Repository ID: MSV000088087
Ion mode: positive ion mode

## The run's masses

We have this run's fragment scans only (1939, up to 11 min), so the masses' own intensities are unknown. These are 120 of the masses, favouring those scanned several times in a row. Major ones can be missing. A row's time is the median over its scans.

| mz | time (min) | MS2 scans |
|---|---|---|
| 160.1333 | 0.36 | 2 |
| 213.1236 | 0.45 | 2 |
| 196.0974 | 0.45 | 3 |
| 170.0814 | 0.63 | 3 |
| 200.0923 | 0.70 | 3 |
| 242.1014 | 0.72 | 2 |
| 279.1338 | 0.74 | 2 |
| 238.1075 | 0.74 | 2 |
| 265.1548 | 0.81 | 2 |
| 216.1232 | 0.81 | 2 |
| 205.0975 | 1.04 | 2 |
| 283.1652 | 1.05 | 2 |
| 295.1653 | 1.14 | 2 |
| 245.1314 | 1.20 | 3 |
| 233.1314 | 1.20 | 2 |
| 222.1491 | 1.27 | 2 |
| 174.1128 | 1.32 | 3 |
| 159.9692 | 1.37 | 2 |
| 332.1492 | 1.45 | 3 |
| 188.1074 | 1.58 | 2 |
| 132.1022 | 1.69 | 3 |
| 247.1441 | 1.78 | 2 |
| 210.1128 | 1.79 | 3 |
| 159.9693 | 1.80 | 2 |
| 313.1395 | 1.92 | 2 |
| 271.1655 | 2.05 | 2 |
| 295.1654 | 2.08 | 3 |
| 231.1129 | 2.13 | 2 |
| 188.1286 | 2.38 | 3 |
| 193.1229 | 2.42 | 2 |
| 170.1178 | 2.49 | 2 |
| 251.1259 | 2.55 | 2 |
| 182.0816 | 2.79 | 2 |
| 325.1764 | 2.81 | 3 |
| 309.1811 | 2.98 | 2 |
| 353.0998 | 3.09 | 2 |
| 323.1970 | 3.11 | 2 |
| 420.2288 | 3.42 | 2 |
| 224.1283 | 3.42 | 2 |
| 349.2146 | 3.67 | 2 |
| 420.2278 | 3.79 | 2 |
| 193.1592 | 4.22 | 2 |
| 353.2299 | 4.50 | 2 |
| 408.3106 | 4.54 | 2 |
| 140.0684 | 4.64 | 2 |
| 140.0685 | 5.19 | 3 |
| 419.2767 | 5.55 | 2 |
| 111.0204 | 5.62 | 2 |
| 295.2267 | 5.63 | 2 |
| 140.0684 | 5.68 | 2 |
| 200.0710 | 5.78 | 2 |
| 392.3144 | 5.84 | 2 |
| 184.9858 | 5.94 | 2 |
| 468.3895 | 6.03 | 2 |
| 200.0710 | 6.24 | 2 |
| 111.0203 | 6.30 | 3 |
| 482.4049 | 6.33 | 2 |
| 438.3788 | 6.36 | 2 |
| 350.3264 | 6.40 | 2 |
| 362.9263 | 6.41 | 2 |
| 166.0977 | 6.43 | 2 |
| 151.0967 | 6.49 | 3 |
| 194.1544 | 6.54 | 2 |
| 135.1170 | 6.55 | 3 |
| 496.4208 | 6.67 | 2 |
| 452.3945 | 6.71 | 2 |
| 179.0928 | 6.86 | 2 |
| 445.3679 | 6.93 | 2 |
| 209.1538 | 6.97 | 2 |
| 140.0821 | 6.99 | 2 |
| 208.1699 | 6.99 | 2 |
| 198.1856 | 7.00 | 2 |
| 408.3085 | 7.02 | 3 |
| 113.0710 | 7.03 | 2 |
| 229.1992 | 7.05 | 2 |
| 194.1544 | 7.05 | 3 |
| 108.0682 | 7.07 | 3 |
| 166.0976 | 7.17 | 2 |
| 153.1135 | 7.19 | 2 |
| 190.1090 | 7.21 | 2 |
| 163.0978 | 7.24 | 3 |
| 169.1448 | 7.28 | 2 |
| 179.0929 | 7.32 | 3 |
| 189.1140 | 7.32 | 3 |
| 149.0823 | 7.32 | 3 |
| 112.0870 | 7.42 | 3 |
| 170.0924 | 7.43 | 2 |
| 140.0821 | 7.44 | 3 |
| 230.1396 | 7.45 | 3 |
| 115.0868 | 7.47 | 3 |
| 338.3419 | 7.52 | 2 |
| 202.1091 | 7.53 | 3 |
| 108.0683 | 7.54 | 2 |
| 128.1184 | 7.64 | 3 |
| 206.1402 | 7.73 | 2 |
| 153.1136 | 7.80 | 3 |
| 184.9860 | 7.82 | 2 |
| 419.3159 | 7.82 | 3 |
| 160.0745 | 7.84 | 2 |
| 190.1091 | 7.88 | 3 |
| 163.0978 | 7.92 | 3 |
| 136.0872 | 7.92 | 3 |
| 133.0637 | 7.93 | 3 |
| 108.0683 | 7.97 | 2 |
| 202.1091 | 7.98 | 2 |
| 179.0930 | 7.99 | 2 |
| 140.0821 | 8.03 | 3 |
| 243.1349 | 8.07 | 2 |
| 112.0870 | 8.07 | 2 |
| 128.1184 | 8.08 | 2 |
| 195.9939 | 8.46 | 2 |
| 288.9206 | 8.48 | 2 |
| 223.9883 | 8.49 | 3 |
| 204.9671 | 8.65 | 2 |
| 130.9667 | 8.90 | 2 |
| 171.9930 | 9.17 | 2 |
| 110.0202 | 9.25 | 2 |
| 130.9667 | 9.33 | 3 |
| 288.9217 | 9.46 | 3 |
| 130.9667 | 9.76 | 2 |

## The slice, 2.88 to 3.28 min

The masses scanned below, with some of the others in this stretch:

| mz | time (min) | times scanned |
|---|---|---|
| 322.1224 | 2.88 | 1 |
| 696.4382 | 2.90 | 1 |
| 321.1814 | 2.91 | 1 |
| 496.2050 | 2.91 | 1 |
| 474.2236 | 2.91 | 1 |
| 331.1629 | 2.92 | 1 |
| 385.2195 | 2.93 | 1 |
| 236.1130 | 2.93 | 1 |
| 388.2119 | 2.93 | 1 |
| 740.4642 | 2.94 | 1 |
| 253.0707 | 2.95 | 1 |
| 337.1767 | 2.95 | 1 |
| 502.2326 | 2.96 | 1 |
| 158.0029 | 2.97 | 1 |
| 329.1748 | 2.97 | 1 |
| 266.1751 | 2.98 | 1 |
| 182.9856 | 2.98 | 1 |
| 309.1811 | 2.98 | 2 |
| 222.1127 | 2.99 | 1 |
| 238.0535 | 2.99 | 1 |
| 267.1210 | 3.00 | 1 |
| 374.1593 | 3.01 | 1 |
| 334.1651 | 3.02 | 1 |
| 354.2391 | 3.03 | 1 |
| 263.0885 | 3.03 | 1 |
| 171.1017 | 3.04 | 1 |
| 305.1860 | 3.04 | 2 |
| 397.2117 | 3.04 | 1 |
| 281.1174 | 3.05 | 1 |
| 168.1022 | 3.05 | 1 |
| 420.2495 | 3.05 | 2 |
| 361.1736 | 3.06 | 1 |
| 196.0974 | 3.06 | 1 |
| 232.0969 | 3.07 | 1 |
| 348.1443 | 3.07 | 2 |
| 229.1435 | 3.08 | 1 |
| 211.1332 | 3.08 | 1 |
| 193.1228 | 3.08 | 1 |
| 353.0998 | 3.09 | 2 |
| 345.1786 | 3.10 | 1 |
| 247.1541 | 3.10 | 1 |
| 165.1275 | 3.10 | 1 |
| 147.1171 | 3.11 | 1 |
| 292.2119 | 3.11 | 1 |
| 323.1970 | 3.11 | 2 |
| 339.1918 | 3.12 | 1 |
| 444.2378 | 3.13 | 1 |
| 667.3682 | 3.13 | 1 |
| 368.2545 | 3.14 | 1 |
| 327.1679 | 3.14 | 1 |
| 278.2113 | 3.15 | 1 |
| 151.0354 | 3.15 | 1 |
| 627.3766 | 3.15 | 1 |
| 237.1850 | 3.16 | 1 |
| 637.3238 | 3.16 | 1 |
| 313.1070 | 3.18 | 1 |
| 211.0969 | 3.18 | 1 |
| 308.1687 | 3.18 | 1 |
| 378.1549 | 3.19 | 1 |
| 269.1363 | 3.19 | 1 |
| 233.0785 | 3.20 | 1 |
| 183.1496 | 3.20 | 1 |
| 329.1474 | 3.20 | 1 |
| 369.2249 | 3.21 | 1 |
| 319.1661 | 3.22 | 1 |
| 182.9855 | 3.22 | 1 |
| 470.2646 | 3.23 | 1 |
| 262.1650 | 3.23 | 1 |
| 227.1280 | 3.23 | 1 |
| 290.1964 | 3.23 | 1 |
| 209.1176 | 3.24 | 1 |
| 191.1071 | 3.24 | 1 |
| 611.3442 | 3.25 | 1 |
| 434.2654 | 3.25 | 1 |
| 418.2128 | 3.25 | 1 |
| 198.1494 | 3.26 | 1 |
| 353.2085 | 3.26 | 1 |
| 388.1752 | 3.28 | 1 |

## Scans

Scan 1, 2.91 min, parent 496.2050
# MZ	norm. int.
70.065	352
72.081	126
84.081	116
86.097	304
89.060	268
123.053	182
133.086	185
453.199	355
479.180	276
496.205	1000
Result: Best ion formula, uncertain: C24H31N3NaO7+. A better scan would help confirm this. Estimated probability 0.70.
Fragment ions:
  m/z 70.065 C4H8N+
  m/z 72.081 C4H10N+
  m/z 84.081 C5H10N+
  m/z 86.097 C5H12N+
  m/z 123.053 C4H8N2NaO+
  m/z 453.199 C23H30N2NaO6+
  m/z 479.180 C24H28N2NaO7+
  m/z 496.205 precursor

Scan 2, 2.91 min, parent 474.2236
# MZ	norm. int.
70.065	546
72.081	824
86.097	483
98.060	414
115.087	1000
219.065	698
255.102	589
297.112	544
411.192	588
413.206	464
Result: Best ion formula, uncertain: C24H32N3O7+. A better scan would help confirm this. Estimated probability 0.79.
Fragment ions:
  m/z 70.065 C4H8N+
  m/z 72.081 C4H10N+
  m/z 86.097 C5H12N+
  m/z 98.060 C5H8NO+
  m/z 115.087 C5H11N2O+
  m/z 219.065 C12H11O4+
  m/z 255.102 C16H15O3+
  m/z 297.112 C18H17O4+
  m/z 411.192 C23H27N2O5+
  m/z 413.206 C23H29N2O5+

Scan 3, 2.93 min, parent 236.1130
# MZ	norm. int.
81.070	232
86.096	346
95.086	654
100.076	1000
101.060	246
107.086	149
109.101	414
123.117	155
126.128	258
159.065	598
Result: Best ion formula, uncertain: C9H18NO6+. Estimated probability 0.73.
Possible structures for C9H14O6 [M+NH4]+ (probability):
  triacetin, CC(=O)OCC(COC(C)=O)OC(C)=O (0.10)
  none of these (0.90)
Fragment ions:
  m/z 81.070 C6H9+
  m/z 86.096 C5H12N+
  m/z 95.086 C7H11+
  m/z 100.076 C5H10NO+
  m/z 101.060 C5H9O2+
  m/z 107.086 C8H11+
  m/z 109.101 C8H13+
  m/z 159.065 C7H11O4+

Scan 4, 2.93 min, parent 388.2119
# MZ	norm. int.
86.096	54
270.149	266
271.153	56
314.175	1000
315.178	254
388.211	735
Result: Best ion formula, uncertain: C22H30NO5+. Estimated probability 0.69.
Fragment ions:
  m/z 86.096 C5H12N+
  m/z 270.149 C17H20NO2+
  m/z 314.175 C19H24NO3+
  m/z 388.211 precursor

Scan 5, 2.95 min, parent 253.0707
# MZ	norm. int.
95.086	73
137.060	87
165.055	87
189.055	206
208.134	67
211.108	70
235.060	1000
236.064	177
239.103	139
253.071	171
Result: C12H13O6+; most likely C12H12O6 as [M+H]+. No structure assigned. Estimated probability 0.81.
Fragment ions:
  m/z 137.060 C8H9O2+
  m/z 165.055 C9H9O3+
  m/z 189.055 C11H9O3+
  m/z 235.060 C12H11O5+
  m/z 253.071 precursor

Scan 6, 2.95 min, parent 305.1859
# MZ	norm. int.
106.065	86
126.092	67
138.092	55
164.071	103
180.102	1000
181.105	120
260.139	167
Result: The ion is C17H25N2O3+. A better scan would help confirm this. Estimated probability 0.93.
Fragment ions:
  m/z 106.065 C7H8N+
  m/z 126.092 C7H12NO+
  m/z 138.092 C8H12NO+
  m/z 164.071 C9H10NO2+
  m/z 180.102 C10H14NO2+

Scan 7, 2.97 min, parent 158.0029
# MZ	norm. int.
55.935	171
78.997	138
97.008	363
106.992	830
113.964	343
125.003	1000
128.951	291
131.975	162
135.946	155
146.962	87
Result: No confident formula. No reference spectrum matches.

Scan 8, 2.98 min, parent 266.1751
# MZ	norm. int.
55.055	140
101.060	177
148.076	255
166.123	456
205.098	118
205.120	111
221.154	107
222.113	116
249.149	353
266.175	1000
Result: The ion is C15H24NO3+. Estimated probability 0.99.
Fragment ions:
  m/z 55.055 C4H7+
  m/z 101.060 C5H9O2+
  m/z 166.123 C10H16NO+
  m/z 221.154 C14H21O2+
  m/z 222.113 C12H16NO3+
  m/z 249.149 C15H21O3+
  m/z 266.175 precursor

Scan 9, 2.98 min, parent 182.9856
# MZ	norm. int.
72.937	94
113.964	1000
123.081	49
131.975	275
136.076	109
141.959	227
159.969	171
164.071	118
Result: Likely inorganic or metal-containing ion. Estimated probability 0.80.

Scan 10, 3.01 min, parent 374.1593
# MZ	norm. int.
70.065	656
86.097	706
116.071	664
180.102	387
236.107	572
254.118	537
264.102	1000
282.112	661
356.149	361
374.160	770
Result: Best ion formula, uncertain: C20H24NO6+. Estimated probability 0.59.
Fragment ions:
  m/z 70.065 C4H8N+
  m/z 86.097 C5H12N+
  m/z 116.071 C5H10NO2+
  m/z 180.102 C10H14NO2+
  m/z 236.107 C16H14NO+
  m/z 254.118 C16H16NO2+
  m/z 264.102 C17H14NO2+
  m/z 282.112 C17H16NO3+
  m/z 356.149 C20H22NO5+
  m/z 374.160 precursor

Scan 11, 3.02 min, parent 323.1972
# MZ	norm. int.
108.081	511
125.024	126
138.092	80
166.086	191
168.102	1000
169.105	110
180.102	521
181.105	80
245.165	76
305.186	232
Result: Best ion formula, uncertain: C17H27N2O4+. Estimated probability 0.64.
Fragment ions:
  m/z 108.081 C7H10N+
  m/z 125.024 C6H5O3+
  m/z 138.092 C8H12NO+
  m/z 166.086 C9H12NO2+
  m/z 168.102 C9H14NO2+
  m/z 180.102 C10H14NO2+
  m/z 245.165 C15H21N2O+
  m/z 305.186 C17H25N2O3+

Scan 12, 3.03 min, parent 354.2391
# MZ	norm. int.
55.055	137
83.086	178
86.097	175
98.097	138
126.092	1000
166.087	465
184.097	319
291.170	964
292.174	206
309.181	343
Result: The ion is C18H32N3O4+. Estimated probability 0.96.
Fragment ions:
  m/z 55.055 C4H7+
  m/z 83.086 C6H11+
  m/z 86.097 C5H12N+
  m/z 98.097 C6H12N+
  m/z 126.092 C7H12NO+
  m/z 166.087 C9H12NO2+
  m/z 184.097 C9H14NO3+
  m/z 291.170 C16H23N2O3+
  m/z 309.181 C16H25N2O4+

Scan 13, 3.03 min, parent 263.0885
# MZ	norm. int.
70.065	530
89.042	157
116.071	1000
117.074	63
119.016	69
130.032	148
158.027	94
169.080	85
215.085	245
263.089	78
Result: Mass differences fit CH4S to 215.085. Small ions: 116.071 C5H10NO2+, 70.065 C4H8N+. Tentative formulas, best first: C10H19N2O2S2+, score 0.47. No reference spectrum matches.

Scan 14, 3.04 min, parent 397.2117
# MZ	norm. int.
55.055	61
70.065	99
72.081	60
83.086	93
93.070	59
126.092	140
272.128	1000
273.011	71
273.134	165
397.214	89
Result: Best ion formula, uncertain: C23H29N2O4+. Estimated probability 0.67.
Fragment ions:
  m/z 55.055 C4H7+
  m/z 70.065 C4H8N+
  m/z 72.081 C4H10N+
  m/z 83.086 C6H11+
  m/z 93.070 C7H9+
  m/z 126.092 C7H12NO+
  m/z 272.128 C16H18NO3+
  m/z 397.214 precursor

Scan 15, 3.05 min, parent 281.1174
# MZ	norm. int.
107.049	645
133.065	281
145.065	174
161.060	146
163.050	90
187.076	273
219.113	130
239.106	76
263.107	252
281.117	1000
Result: The ion is C18H17O3+. Estimated probability 1.00.
Fragment ions:
  m/z 107.049 C7H7O+
  m/z 133.065 C9H9O+
  m/z 145.065 C10H9O+
  m/z 161.060 C10H9O2+
  m/z 187.076 C12H11O2+
  m/z 239.106 C16H15O2+
  m/z 263.107 C18H15O2+
  m/z 281.117 precursor

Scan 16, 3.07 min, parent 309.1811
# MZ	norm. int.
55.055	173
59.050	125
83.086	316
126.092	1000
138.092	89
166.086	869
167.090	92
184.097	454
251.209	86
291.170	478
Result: Best ion formula, uncertain: C16H25N2O4+. A better scan would help confirm this. Estimated probability 0.89.
Fragment ions:
  m/z 55.055 C4H7+
  m/z 59.050 C3H7O+
  m/z 83.086 C6H11+
  m/z 126.092 C7H12NO+
  m/z 138.092 C8H12NO+
  m/z 166.086 C9H12NO2+
  m/z 184.097 C9H14NO3+
  m/z 291.170 C16H23N2O3+

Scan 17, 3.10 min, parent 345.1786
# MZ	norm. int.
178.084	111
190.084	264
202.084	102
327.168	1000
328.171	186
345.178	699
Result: Best ion formula, uncertain: C17H26N2NaO4+. A better scan would help confirm this. Estimated probability 0.70.
Fragment ions:
  m/z 178.084 C8H13NNaO2+
  m/z 190.084 C9H13NNaO2+
  m/z 202.084 C10H13NNaO2+
  m/z 327.168 C17H24N2NaO3+
  m/z 345.178 precursor

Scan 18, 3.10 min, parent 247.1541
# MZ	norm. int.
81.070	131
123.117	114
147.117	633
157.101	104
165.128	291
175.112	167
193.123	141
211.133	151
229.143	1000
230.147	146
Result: C12H23O5+; most likely C12H22O5 as [M+H]+. No structure assigned. Estimated probability 0.99.
Possible structures for C12H22O5 [M+H]+ (probability):
  3-hydroxydodecanedioic acid, O=C(O)CCCCCCCCC(O)CC(=O)O (0.43)
  6-hydroxydodecanedioic acid, O=C(O)CCCCCC(O)CCCCC(=O)O (0.08)
  5-hydroxydodecanedioic acid, O=C(O)CCCCCCC(O)CCCC(=O)O (0.05)
  none of these (0.44)
Fragment ions:
  m/z 81.070 C6H9+
  m/z 123.117 C9H15+
  m/z 147.117 C11H15+
  m/z 157.101 C12H13+
  m/z 165.128 C11H17O+
  m/z 175.112 C12H15O+
  m/z 193.123 C12H17O2+
  m/z 211.133 C12H19O3+
  m/z 229.143 C12H21O4+

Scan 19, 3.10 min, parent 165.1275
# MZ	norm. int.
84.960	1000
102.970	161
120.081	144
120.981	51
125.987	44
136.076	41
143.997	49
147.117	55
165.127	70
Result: Small ions: 147.117 C11H15+, 120.081 C8H10N+. No confident formula. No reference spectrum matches.

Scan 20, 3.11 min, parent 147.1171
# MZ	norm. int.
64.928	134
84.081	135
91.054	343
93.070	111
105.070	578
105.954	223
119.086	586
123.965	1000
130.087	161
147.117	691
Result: Mass differences fit C2H4 to 119.086, C3H6 to 105.070, C4H8 to 91.054. Small ions: 119.086 C9H11+, 105.070 C8H9+, 93.070 C7H9+, 91.054 C7H7+. No confident formula. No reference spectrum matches.

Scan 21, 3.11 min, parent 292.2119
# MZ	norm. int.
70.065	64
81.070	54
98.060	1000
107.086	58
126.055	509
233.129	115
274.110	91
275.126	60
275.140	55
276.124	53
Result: C14H30NO5+; most likely C14H29NO5 as [M+H]+. No structure assigned. Estimated probability 0.70.
Possible structures for C14H29NO5 [M+H]+ (probability):
  CCCCCCCCOC1OC(CO)C(O)C(N)C1O (0.06)
  2-(aminomethyl)-6-octoxyoxane-3,4,5-triol, CCCCCCCCOC1OC(CN)C(O)C(O)C1O (0.04)
  none of these (0.90)
Fragment ions:
  m/z 70.065 C4H8N+
  m/z 81.070 C6H9+
  m/z 98.060 C5H8NO+
  m/z 107.086 C8H11+
  m/z 126.055 C6H8NO2+

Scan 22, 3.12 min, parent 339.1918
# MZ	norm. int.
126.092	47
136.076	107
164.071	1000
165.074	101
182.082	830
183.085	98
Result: Best ion formula, uncertain: C17H27N2O5+. This ion alone may not settle the call. Estimated probability 0.61.
Fragment ions:
  m/z 126.092 C7H12NO+
  m/z 136.076 C8H10NO+
  m/z 164.071 C9H10NO2+
  m/z 182.082 C9H12NO3+

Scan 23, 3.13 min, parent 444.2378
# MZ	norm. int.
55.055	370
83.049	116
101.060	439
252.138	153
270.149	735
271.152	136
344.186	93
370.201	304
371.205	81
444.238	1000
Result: Best ion formula, uncertain: C25H34NO6+. Estimated probability 0.57.
Fragment ions:
  m/z 55.055 C4H7+
  m/z 83.049 C5H7O+
  m/z 101.060 C5H9O2+
  m/z 252.138 C17H18NO+
  m/z 270.149 C17H20NO2+
  m/z 344.186 C20H26NO4+
  m/z 370.201 C22H28NO4+
  m/z 444.238 precursor

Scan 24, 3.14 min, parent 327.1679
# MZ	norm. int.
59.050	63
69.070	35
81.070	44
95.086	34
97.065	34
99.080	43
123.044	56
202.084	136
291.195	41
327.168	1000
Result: The ion is C17H24N2NaO3+. This ion alone may not settle the call. Estimated probability 0.96.
Fragment ions:
  m/z 59.050 C3H7O+
  m/z 69.070 C5H9+
  m/z 81.070 C6H9+
  m/z 95.086 C7H11+
  m/z 97.065 C6H9O+
  m/z 99.080 C6H11O+
  m/z 123.044 C7H7O2+
  m/z 202.084 C10H13NNaO2+
  m/z 327.168 precursor

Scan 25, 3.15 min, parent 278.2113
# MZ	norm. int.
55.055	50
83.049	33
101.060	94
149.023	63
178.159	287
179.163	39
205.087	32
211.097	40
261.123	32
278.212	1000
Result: C17H28NO2+; most likely C17H27NO2 as [M+H]+. No structure assigned. Estimated probability 0.77.
Possible structures for C17H27NO2 [M+H]+ (probability):
  4-[2,4-di(propan-2-yl)anilino]pentanoic acid, CC(CCC(=O)O)Nc1ccc(C(C)C)cc1C(C)C (0.10)
  none of these (0.90)
Fragment ions:
  m/z 55.055 C4H7+
  m/z 83.049 C5H7O+
  m/z 101.060 C5H9O2+
  m/z 178.159 C12H20N+
  m/z 278.212 precursor

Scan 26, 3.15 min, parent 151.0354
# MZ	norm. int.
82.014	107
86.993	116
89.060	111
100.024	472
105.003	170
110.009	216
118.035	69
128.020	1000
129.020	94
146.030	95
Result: Likely magnesium adduct ion: MgC5H7N2O2+. Estimated probability 0.79.

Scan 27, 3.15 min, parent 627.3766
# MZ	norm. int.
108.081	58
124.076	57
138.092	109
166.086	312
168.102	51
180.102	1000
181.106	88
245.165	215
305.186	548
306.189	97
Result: Small ions: 138.092 C8H12NO+, 124.076 C7H10NO+, 108.081 C7H10N+. No confident formula. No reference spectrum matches.

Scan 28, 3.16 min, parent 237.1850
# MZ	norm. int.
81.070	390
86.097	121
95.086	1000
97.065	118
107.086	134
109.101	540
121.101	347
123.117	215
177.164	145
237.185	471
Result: Mass differences fit C2H4O2 to 177.164. Small ions: 123.117 C9H15+, 121.101 C9H13+, 109.101 C8H13+, 107.086 C8H11+, 97.065 C6H9O+, 95.086 C7H11+, 86.097 C5H12N+, 81.070 C6H9+. No confident formula. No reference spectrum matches.

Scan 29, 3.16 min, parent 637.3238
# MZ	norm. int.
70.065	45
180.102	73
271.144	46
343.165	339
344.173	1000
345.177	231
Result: Best ion formula, uncertain: C34H45N4O8+. This ion alone may not settle the call. Estimated probability 0.75.
Fragment ions:
  m/z 70.065 C4H8N+
  m/z 180.102 C10H14NO2+
  m/z 271.144 C16H19N2O2+
  m/z 343.165 C19H23N2O4+
  m/z 344.173 C19H24N2O4+•

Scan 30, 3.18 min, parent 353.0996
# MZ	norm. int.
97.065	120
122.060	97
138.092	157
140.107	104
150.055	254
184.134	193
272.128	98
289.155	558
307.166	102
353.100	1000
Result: Small ions: 140.107 C8H14NO+, 138.092 C8H12NO+, 122.060 C7H8NO+, 97.065 C6H9O+. Tentative formulas, best first: C16H21N2O3S2+, score 0.09. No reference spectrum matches.

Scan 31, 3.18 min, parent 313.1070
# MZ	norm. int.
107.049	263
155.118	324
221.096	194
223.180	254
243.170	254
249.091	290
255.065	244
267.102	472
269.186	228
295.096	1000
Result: Mass differences fit H2O to 295.096, CH2O2 to 267.102, CH2O2 + H2O to 249.091. Tentative formulas, best first: C10H21N2O7S+, score 0.51. The first would be C10H20N2O7S as [M+H]+. Under C10H21N2O7S+: fragments: 295.096 C10H19N2O6S+, 267.102 C9H19N2O5S+, 255.065 C7H15N2O6S+, 249.091 C9H17N2O4S+, 221.096 C8H17N2O3S+, 155.118 C8H15N2O+, 107.049 C7H7O+. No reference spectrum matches.

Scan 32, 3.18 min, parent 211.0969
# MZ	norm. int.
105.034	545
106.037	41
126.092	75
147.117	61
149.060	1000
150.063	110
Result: [M+H]+ of C11H14O4, probably 2-(2-Hydroxyethoxy)ethyl benzoate, O=C(OCCOCCO)c1ccccc1. Estimated probability 0.74.
Possible structures for C11H14O4 [M+H]+ (probability):
  2-(2-Hydroxyethoxy)ethyl benzoate, O=C(OCCOCCO)c1ccccc1 (0.74)
  none of these (0.26)
Fragment ions:
  m/z 105.034 C7H5O+ benzoyl
  m/z 149.060 C9H9O2+

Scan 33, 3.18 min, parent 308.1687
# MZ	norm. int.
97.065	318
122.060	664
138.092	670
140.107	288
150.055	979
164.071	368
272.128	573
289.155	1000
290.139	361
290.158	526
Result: Best ion formula, uncertain: C16H23N2O4+. What was isolated is the M+1 isotope of that ion. Estimated probability 0.69.

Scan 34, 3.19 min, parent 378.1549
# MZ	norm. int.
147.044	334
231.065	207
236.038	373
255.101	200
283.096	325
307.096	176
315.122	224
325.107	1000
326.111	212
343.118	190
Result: C19H24NO7+; most likely C19H20O7 as [M+NH4]+. No structure assigned. Estimated probability 0.91.
Fragment ions:
  m/z 147.044 C9H7O2+
  m/z 231.065 C13H11O4+
  m/z 255.101 C16H15O3+
  m/z 283.096 C17H15O4+
  m/z 307.096 C19H15O4+
  m/z 325.107 C19H17O5+
  m/z 343.118 C19H19O6+

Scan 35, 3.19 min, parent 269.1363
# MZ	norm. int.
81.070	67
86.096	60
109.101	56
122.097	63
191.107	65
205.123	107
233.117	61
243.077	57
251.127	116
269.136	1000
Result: Small ions: 122.097 C8H12N+, 109.101 C8H13+, 86.096 C5H12N+, 81.070 C6H9+. No confident formula. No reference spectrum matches.

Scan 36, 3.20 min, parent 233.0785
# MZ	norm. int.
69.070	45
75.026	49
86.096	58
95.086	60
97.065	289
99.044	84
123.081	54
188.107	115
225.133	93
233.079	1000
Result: Elutes with scan 32, and together they fit one molecule, C11H14O4, as [M+H]+ there and [M+Na]+ here. Without that clue: Small ions: 123.081 C8H11O+, 99.044 C5H7O2+, 97.065 C6H9O+, 95.086 C7H11+, 86.096 C5H12N+, 69.070 C5H9+. No confident formula. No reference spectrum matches.

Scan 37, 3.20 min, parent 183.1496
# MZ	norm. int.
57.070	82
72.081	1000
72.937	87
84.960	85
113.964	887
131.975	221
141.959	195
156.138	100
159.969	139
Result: C10H19N2O+; most likely C10H18N2O as [M+H]+. No structure assigned. Much of the strong signal is not assigned to this ion.

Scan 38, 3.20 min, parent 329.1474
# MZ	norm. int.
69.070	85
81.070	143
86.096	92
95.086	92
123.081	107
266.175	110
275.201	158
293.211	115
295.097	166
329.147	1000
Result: The ion is C16H22N2NaO4+. This ion alone may not settle the call. Estimated probability 0.95.
Fragment ions:
  m/z 69.070 C5H9+
  m/z 81.070 C6H9+
  m/z 86.096 C5H12N+
  m/z 95.086 C7H11+
  m/z 123.081 C8H11O+
  m/z 329.147 precursor

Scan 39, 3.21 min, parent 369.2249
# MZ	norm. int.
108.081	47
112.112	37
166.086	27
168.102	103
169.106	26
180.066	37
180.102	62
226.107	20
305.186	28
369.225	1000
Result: Small ions: 112.112 C7H14N+, 108.081 C7H10N+. No confident formula. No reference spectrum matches.

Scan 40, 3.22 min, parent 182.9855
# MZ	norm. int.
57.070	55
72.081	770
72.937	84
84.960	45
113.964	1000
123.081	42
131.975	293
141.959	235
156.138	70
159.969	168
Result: Likely iron adduct ion: FeC5H7N2O2+. Estimated probability 0.82.

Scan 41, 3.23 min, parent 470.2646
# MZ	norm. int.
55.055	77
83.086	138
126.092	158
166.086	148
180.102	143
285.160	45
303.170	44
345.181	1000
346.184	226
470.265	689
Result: The ion is C26H36N3O5+. May be an in-source fragment. Estimated probability 0.93.
Fragment ions:
  m/z 55.055 C4H7+
  m/z 83.086 C6H11+
  m/z 126.092 C7H12NO+
  m/z 166.086 C9H12NO2+
  m/z 180.102 C10H14NO2+
  m/z 285.160 C17H21N2O2+
  m/z 303.170 C17H23N2O3+
  m/z 345.181 C19H25N2O4+
  m/z 470.265 precursor

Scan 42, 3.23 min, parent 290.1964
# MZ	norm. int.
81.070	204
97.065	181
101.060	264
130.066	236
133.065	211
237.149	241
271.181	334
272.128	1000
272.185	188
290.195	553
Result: Best ion formula, uncertain: C14H28NO5+. This ion alone may not settle the call. Estimated probability 0.81.
Fragment ions:
  m/z 81.070 C6H9+
  m/z 97.065 C6H9O+
  m/z 101.060 C5H9O2+
  m/z 130.066 C9H8N+
  m/z 133.065 C9H9O+
  m/z 237.149 C14H21O3+
  m/z 290.195 precursor

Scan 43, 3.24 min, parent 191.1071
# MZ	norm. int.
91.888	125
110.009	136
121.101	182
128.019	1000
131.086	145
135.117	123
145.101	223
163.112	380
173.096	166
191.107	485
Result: Best ion formula, uncertain: C12H15O2+.

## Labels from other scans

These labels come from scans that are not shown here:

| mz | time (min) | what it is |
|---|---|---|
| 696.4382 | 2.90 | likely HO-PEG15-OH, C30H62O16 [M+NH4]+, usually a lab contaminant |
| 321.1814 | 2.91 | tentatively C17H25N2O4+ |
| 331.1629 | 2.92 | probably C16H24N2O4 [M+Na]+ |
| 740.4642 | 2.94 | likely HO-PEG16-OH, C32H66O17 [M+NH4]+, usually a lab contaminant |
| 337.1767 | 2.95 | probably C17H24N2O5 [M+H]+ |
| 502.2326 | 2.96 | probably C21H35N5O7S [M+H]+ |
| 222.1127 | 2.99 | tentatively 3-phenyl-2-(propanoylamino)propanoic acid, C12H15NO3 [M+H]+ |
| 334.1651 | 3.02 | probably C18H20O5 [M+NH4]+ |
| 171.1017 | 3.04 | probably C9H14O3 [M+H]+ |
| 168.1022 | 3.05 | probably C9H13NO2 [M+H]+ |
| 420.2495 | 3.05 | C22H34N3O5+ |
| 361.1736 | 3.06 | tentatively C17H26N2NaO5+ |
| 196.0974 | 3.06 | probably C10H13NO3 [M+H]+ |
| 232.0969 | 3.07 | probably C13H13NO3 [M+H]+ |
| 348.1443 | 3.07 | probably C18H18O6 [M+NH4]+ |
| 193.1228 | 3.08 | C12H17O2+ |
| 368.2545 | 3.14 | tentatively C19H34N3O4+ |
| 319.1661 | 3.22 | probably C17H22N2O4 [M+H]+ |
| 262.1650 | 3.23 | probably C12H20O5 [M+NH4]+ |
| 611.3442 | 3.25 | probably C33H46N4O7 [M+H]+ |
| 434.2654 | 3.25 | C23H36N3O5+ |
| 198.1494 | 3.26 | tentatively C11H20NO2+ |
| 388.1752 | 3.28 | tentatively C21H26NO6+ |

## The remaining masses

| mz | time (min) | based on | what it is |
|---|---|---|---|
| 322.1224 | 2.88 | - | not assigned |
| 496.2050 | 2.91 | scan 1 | tentatively C24H31N3NaO7+ |
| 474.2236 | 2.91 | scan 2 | tentatively C24H32N3O7+ |
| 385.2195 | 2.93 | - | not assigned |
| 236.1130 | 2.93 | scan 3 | tentatively C9H18NO6+ |
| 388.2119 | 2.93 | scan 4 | tentatively C22H30NO5+ |
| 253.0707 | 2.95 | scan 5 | probably C12H12O6 [M+H]+ |
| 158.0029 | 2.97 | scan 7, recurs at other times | not assigned (perhaps background, or a peak's tail) |
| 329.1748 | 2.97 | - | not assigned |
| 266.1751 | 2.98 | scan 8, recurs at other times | C15H24NO3+ (perhaps background, or a peak's tail) |
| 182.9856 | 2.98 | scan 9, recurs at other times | probably an inorganic or metal-containing ion (perhaps background, or a peak's tail) |
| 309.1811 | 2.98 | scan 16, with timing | probably [M+H]+ of the molecule that gives 331.1629 (C16H24N2O4) |
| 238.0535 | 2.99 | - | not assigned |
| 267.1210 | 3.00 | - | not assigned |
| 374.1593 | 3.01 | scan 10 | tentatively C20H24NO6+ |
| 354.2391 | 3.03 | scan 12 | C18H32N3O4+ |
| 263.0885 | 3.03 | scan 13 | not assigned |
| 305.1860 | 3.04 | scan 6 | probably C17H25N2O3+ |
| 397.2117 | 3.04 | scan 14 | tentatively C23H29N2O4+ |
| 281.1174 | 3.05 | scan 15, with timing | probably [M+H-2H2O]+ of the molecule that gives 334.1651 (C18H20O5) |
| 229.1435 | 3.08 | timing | probably [M+H-H2O]+ of the molecule that gives 247.1541 (C12H22O5) |
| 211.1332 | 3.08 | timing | probably [M+H-2H2O]+ of the molecule that gives 247.1541 (C12H22O5) |
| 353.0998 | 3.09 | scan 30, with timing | probably [M+Na]+ of the molecule that gives 348.1443 (C18H18O6) |
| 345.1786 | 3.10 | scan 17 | tentatively C17H26N2NaO4+ |
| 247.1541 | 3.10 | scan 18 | probably C12H22O5 [M+H]+ |
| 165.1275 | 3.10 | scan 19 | not assigned |
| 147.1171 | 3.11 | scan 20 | not assigned |
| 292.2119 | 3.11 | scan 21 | probably C14H29NO5 [M+H]+ |
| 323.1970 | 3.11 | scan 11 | tentatively C17H27N2O4+ |
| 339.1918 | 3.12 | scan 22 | tentatively C17H27N2O5+ |
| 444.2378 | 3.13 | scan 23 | tentatively C25H34NO6+ |
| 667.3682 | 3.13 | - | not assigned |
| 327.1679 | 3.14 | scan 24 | probably C17H24N2NaO3+ |
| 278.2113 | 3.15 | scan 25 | probably C17H27NO2 [M+H]+ |
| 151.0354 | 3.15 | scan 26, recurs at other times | probably a magnesium adduct ion (perhaps background, or a peak's tail) |
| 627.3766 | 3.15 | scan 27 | not assigned |
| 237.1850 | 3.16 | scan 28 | not assigned |
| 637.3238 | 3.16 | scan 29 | tentatively C34H45N4O8+ |
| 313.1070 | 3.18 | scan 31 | not assigned |
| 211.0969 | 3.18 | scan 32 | likely 2-(2-Hydroxyethoxy)ethyl benzoate, C11H14O4 [M+H]+, usually a lab contaminant |
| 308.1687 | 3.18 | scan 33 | perhaps an isotope peak of C16H23N2O4+ |
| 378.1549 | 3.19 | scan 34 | probably C19H20O7 [M+NH4]+ |
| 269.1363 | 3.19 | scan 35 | not assigned |
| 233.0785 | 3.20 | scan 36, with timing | probably [M+Na]+ of the molecule that gives 211.0969 (likely 2-(2-Hydroxyethoxy)ethyl benzoate), usually a lab contaminant |
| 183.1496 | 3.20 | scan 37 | probably C10H18N2O [M+H]+ (the spectrum may be mixed) |
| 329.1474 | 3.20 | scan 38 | probably C16H22N2NaO4+ |
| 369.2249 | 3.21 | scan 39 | not assigned |
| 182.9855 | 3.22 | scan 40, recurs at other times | probably an iron adduct ion (perhaps background, or a peak's tail) |
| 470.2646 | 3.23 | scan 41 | probably C26H36N3O5+ |
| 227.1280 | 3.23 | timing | probably [M+H-H2O]+ of the molecule that gives 262.1650 (C12H20O5) |
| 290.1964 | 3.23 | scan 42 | tentatively C14H28NO5+ |
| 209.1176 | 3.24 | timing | probably [M+H-2H2O]+ of the molecule that gives 262.1650 (C12H20O5) |
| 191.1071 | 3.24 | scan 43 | tentatively C12H15O2+ |
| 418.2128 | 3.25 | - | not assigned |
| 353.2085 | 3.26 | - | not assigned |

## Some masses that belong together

- At 2.92 min, 2 masses probably come from one molecule, C16H24N2O4: 331.1629 [M+Na]+ and 309.1811 [M+H]+.
- At 3.02 min, 2 masses probably come from one molecule, C18H20O5: 334.1651 [M+NH4]+ and 281.1174 [M+H-2H2O]+.
- At 3.07 min, 2 masses probably come from one molecule, C18H18O6: 348.1443 [M+NH4]+ and 353.0998 [M+Na]+.
- At 3.10 min, 3 masses probably come from one molecule, C12H22O5: 247.1541 [M+H]+, 229.1435 [M+H-H2O]+ and 211.1332 [M+H-2H2O]+.
- At 3.18 min, 2 masses probably come from one molecule, likely 2-(2-Hydroxyethoxy)ethyl benzoate (C11H14O4), usually a lab contaminant: 211.0969 [M+H]+ and 233.0785 [M+Na]+.
- At 3.23 min, 3 masses probably come from one molecule, C12H20O5: 262.1650 [M+NH4]+, 227.1280 [M+H-H2O]+ and 209.1176 [M+H-2H2O]+.